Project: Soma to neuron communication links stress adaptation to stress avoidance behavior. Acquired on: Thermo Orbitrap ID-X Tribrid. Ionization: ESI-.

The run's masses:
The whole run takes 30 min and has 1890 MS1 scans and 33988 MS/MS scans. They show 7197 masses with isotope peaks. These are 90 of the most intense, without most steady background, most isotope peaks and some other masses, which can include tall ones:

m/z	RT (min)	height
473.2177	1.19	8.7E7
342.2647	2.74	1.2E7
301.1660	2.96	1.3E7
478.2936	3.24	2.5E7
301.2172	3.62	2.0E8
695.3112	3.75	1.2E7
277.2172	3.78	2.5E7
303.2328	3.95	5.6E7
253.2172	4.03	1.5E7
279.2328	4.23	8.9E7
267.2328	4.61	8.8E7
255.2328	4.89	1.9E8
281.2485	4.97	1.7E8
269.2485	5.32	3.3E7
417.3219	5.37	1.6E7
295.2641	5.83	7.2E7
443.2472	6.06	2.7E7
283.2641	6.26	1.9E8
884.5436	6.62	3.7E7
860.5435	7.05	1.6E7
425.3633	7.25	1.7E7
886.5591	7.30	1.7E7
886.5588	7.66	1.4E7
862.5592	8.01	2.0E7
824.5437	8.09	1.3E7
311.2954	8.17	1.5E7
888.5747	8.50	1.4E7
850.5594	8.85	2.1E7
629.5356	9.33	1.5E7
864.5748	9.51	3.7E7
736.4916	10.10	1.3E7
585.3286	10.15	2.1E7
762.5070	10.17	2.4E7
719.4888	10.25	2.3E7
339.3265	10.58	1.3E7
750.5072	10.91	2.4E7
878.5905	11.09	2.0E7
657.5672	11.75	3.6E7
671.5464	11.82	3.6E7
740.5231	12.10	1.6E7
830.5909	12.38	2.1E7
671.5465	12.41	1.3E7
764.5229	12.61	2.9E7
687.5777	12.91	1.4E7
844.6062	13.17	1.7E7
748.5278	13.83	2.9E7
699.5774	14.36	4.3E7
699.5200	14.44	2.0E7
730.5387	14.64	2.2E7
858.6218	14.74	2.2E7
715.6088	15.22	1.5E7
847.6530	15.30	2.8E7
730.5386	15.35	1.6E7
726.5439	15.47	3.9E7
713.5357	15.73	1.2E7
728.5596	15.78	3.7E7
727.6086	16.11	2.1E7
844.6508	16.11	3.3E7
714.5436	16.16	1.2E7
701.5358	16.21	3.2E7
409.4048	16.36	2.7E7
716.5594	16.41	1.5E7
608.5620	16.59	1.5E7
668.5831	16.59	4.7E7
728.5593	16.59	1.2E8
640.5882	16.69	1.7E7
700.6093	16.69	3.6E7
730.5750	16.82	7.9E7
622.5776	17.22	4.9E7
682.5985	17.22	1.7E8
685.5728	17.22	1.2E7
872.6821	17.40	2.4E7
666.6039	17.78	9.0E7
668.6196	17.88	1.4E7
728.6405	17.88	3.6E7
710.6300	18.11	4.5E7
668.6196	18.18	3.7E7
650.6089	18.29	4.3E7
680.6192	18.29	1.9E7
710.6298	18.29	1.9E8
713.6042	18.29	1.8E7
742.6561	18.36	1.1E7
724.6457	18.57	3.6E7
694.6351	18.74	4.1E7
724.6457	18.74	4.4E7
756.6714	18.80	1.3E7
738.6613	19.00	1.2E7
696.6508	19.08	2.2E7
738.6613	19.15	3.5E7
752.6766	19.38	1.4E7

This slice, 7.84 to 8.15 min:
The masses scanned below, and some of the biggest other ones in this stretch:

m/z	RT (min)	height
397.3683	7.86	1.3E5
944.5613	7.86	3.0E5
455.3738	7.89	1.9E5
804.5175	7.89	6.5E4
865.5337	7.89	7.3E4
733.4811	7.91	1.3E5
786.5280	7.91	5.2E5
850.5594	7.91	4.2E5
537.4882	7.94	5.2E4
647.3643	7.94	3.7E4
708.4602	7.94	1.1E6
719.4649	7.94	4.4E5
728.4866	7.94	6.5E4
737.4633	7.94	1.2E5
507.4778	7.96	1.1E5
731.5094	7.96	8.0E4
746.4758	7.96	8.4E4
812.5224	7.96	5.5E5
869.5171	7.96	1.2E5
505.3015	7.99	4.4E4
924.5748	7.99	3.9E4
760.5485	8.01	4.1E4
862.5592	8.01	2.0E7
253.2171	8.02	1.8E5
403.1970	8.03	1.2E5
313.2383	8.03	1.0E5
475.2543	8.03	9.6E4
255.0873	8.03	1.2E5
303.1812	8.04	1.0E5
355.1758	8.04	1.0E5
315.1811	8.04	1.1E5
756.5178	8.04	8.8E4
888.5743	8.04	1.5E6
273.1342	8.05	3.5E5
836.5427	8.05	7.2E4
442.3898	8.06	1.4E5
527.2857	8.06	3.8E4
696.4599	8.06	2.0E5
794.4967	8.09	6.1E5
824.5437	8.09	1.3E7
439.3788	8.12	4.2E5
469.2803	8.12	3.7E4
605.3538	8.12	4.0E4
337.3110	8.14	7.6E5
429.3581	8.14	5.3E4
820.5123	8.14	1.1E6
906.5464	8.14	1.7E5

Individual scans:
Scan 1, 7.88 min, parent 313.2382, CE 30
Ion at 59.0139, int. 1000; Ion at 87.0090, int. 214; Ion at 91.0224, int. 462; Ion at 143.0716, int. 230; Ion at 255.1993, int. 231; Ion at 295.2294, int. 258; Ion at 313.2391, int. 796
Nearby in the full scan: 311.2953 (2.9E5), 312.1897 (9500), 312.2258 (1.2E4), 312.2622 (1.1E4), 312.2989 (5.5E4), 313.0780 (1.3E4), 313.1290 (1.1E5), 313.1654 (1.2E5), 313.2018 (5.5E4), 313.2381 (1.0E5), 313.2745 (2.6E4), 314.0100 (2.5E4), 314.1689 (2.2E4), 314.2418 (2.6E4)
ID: Tentative composition C18H33O4-. Confidence 0.76. The spectrum may be mixed.
Fragment ions: 313.2391 precursor; 143.0716 C7H11O3-; 87.0090 C3H3O3-; 59.0139 C2H3O2-

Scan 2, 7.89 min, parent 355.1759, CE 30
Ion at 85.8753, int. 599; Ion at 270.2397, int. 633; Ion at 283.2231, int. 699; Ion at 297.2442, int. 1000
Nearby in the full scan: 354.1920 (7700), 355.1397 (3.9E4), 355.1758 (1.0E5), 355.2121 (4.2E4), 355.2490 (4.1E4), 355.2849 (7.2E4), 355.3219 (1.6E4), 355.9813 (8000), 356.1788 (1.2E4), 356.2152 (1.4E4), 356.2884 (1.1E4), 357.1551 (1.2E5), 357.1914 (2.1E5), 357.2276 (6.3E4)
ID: Tentative composition C18H27O7-. This scan alone may not settle the call. Much of the strong signal is not assigned to this ion. The spectrum may be mixed.

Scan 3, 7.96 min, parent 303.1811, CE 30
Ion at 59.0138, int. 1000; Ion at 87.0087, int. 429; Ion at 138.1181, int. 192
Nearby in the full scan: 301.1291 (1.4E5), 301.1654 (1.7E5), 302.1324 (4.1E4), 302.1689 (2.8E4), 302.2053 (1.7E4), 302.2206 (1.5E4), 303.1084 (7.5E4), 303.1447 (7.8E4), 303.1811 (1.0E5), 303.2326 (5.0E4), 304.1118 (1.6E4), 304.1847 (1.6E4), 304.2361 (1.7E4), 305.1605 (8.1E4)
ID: Ion formula C15H27O6-; adduct and structure open. Confidence 0.94.
Fragment ions: 87.0087 C3H3O3-; 59.0138 C2H3O2-

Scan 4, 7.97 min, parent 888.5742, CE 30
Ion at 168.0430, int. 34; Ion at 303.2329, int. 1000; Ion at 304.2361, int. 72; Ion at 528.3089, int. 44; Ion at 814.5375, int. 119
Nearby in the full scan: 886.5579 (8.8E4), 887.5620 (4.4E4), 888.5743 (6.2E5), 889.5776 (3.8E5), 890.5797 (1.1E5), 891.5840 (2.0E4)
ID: Level 3: PC 20:4_20:4 | C48H80NO8P | [M+CH3COO]-.
Fragment ions: 814.5375 C47H77NO8P- (loss of C3H6O2); 528.3089 C27H47NO7P-; 303.2329 C20H31O2-

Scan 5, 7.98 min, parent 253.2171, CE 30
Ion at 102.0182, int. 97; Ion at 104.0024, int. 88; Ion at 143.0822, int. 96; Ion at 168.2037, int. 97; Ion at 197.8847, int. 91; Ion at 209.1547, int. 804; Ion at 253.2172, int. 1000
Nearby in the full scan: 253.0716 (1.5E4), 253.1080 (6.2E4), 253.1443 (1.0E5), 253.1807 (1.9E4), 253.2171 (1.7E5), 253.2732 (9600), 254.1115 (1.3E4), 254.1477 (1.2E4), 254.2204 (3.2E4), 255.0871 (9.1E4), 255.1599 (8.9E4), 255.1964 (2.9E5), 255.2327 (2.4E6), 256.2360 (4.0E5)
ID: Ion formula C16H29O2-; adduct and structure open. Possibly formed in the source. Confidence 0.99.
Fragment ions: 253.2172 precursor; 209.1547 C13H21O2- (loss of C3H8)

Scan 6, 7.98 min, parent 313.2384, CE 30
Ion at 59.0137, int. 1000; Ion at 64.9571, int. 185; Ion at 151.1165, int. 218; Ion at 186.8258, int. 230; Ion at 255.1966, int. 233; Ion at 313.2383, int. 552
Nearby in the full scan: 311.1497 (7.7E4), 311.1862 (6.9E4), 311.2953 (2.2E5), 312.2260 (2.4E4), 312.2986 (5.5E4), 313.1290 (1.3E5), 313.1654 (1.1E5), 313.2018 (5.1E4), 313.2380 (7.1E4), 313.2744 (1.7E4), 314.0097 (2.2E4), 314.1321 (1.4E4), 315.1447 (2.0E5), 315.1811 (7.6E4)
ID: Ion formula C18H33O4-; adduct and structure open. Confidence 0.94.
Fragment ions: 313.2383 precursor; 255.1966 C15H27O3- (loss of C3H6O); 59.0137 C2H3O2-

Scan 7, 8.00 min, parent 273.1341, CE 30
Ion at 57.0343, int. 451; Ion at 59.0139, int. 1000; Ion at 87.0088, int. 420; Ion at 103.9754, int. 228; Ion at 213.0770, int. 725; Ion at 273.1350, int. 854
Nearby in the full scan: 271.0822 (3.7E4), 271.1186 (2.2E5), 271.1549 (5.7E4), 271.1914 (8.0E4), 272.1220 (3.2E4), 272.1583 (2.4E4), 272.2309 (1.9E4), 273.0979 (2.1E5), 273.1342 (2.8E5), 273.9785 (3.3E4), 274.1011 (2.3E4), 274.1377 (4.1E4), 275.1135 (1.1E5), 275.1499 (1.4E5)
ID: Ion formula C13H21O6-; adduct and structure open. Confidence 1.00.
Fragment ions: 273.1350 precursor; 213.0770 C10H13O5- (loss of C3H8O); 87.0088 C3H3O3-; 59.0139 C2H3O2-; 57.0343 C3H5O-

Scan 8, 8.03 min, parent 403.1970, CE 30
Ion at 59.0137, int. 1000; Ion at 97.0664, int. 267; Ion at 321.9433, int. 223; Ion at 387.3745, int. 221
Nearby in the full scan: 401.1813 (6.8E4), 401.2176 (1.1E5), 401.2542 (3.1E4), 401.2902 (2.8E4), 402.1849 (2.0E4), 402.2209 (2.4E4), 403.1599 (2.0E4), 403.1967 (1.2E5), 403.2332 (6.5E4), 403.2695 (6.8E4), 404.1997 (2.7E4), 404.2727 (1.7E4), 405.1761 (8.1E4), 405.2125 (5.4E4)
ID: Tentative composition C19H31O9-. Confidence 0.85. The spectrum may be mixed.
Fragment ions: 97.0664 C6H9O-; 59.0137 C2H3O2-

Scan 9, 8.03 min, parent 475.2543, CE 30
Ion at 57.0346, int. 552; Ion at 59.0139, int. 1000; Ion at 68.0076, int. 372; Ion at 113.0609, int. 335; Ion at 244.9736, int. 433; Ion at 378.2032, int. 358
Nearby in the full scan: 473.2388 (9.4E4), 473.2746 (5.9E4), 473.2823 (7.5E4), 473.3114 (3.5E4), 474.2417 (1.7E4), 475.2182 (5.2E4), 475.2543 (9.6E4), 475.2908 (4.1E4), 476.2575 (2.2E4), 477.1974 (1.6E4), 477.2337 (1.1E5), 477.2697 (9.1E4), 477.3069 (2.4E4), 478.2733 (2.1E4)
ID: Tentative composition C23H39O10-. This scan alone may not settle the call. Confidence 0.74.
Fragment ions: 113.0609 C6H9O2-; 59.0139 C2H3O2-; 57.0346 C3H5O-

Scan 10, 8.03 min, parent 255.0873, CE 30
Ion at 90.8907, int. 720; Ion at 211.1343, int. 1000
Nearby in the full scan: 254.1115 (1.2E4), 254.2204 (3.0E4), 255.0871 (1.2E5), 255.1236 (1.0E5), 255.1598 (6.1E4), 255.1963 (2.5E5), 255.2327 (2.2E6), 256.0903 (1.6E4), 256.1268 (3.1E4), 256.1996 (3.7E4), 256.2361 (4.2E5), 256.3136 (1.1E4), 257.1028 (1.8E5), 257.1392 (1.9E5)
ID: Ion formula C12H15O6-; adduct and structure open. This scan alone may not settle the call. The spectrum may be mixed.

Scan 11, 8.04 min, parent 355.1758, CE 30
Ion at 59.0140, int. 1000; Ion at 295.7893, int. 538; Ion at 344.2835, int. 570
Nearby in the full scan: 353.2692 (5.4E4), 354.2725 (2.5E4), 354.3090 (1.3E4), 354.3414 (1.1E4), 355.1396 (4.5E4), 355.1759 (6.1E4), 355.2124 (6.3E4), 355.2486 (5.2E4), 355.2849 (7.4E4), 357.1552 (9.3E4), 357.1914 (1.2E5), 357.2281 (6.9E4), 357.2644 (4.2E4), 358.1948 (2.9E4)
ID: Tentative composition C18H27O7-. The spectrum may be mixed.

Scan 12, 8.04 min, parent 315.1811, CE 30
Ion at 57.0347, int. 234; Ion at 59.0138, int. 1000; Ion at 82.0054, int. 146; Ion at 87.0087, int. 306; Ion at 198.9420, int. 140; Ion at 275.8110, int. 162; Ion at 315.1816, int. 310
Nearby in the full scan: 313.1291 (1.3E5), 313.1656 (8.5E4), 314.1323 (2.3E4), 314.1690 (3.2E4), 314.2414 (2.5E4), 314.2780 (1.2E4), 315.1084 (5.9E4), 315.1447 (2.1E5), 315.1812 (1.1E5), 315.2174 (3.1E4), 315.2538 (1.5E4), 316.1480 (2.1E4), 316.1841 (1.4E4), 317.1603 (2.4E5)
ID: Ion formula C16H27O6-; adduct and structure open. Confidence 0.99.
Fragment ions: 315.1816 precursor; 87.0087 C3H3O3-; 82.0054 C4H2O2-•; 59.0138 C2H3O2-; 57.0347 C3H5O-

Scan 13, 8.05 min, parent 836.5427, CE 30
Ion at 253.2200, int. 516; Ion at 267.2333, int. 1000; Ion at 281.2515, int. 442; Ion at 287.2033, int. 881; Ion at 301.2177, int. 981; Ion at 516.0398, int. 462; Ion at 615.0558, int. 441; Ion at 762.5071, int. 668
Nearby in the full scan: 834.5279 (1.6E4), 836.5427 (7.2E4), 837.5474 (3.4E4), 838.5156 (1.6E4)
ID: Lipid: PC 17:1_19:5 (C44H76NO8P, [M+CH3COO]-). Chain lengths come from the fragments; sn-positions and double-bond positions are open.
Fragment ions: 762.5071 C43H73NO8P- (loss of C3H6O2); 301.2177 C20H29O2-; 267.2333 C17H31O2-

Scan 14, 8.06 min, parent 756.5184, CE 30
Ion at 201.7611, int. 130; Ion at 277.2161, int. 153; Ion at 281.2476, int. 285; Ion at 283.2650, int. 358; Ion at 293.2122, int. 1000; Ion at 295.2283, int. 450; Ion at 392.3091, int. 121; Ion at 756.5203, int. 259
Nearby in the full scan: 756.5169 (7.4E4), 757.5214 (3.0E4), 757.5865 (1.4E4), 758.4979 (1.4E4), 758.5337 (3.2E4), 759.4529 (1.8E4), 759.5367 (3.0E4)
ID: [M-H]- of PE 36:3;O, C41H76NO9P. Confidence 0.98.
Fragment ions: 756.5203 precursor; 295.2283 C18H31O3-; 293.2122 C18H29O3-; 283.2650 C18H35O2-; 281.2476 C18H33O2-

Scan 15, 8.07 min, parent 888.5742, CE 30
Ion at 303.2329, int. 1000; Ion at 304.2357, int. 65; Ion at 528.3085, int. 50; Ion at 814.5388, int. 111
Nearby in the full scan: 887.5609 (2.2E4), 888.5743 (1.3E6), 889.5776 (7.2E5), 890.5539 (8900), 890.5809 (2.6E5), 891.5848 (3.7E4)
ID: Lipid: PC 20:4_20:4 (C48H80NO8P, [M+CH3COO]-).
Fragment ions: 814.5388 C47H77NO8P- (loss of C3H6O2); 528.3085 C27H47NO7P-; 303.2329 C20H31O2-

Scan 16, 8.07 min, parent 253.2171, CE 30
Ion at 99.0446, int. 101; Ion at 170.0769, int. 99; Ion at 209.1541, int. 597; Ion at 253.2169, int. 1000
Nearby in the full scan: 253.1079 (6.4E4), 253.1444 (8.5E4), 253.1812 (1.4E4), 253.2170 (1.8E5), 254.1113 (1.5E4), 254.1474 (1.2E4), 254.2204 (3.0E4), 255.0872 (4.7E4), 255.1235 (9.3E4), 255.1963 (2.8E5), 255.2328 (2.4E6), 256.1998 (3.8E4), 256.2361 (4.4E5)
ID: Ion formula C16H29O2-; adduct and structure open. Possibly formed in the source. Confidence 1.00.
Fragment ions: 253.2169 precursor; 209.1541 C13H21O2- (loss of C3H8); 99.0446 C5H7O2-

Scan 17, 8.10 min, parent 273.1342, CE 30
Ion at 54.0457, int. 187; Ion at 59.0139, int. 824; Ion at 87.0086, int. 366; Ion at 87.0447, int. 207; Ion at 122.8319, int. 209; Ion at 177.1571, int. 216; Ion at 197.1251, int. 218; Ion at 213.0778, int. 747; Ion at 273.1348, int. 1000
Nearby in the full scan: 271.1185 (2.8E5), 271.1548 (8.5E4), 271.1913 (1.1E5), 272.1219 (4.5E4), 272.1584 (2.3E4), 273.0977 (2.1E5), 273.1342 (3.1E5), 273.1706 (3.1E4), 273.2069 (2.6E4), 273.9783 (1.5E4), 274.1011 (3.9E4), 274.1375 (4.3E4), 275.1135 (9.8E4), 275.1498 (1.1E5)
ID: Ion formula C13H21O6-; adduct and structure open.

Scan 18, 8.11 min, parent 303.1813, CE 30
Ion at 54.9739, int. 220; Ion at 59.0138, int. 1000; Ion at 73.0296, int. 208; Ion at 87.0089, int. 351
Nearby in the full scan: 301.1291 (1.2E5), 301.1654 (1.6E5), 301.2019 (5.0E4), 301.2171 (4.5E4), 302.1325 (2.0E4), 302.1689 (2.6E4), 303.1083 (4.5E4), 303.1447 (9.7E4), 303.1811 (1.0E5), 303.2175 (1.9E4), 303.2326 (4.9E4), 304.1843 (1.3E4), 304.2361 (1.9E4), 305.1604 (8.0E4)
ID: Tentative composition C15H27O6-. Confidence 0.71. The spectrum may be mixed.
Fragment ions: 87.0089 C3H3O3-; 73.0296 C3H5O2-; 59.0138 C2H3O2-

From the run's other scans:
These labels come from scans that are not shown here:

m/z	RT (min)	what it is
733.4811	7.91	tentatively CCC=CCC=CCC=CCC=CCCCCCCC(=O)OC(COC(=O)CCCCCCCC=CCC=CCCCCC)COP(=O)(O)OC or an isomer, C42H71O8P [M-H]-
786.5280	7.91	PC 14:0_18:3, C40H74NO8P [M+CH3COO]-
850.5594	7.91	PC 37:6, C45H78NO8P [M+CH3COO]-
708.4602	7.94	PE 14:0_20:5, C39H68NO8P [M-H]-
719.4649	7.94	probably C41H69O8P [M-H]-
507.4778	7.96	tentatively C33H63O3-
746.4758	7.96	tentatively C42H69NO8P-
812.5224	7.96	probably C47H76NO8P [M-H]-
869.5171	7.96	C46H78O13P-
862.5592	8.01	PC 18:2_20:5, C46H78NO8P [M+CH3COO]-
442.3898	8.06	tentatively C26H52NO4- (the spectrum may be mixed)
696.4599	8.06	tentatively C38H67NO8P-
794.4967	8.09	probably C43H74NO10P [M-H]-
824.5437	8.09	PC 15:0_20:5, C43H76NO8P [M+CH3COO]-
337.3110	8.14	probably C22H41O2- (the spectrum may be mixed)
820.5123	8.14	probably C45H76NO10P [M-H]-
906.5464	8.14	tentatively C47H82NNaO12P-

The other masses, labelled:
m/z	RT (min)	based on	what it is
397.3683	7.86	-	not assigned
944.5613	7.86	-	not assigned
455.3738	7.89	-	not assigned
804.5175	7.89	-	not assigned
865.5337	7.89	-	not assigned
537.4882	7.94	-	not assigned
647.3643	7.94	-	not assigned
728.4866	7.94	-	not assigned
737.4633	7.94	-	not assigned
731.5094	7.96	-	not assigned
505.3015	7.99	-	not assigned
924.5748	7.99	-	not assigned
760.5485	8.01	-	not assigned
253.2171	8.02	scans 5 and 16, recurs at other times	C16H29O2- (perhaps background, or a peak's tail)
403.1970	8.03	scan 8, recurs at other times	tentatively C19H31O9- (the spectrum may be mixed) (perhaps background, or a peak's tail)
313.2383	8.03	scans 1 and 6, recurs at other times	tentatively C18H33O4- (the spectrum may be mixed) (perhaps background, or a peak's tail)
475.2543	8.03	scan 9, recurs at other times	tentatively C23H39O10- (perhaps background, or a peak's tail)
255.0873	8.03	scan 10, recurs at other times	probably C12H15O6- (the spectrum may be mixed) (perhaps background, or a peak's tail)
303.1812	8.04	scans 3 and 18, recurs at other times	C15H27O6- (perhaps background, or a peak's tail)
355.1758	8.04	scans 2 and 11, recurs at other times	tentatively C18H27O7- (the spectrum may be mixed) (perhaps background, or a peak's tail)
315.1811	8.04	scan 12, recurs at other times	C16H27O6- (perhaps background, or a peak's tail)
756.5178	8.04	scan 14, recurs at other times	PE 36:3;O, C41H76NO9P [M-H]- (perhaps background, or a peak's tail)
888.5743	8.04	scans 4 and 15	PC 20:4_20:4, C48H80NO8P [M+CH3COO]-
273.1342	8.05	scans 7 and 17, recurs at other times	C13H21O6- (perhaps background, or a peak's tail)
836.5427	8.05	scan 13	PC 17:1_19:5, C44H76NO8P [M+CH3COO]-
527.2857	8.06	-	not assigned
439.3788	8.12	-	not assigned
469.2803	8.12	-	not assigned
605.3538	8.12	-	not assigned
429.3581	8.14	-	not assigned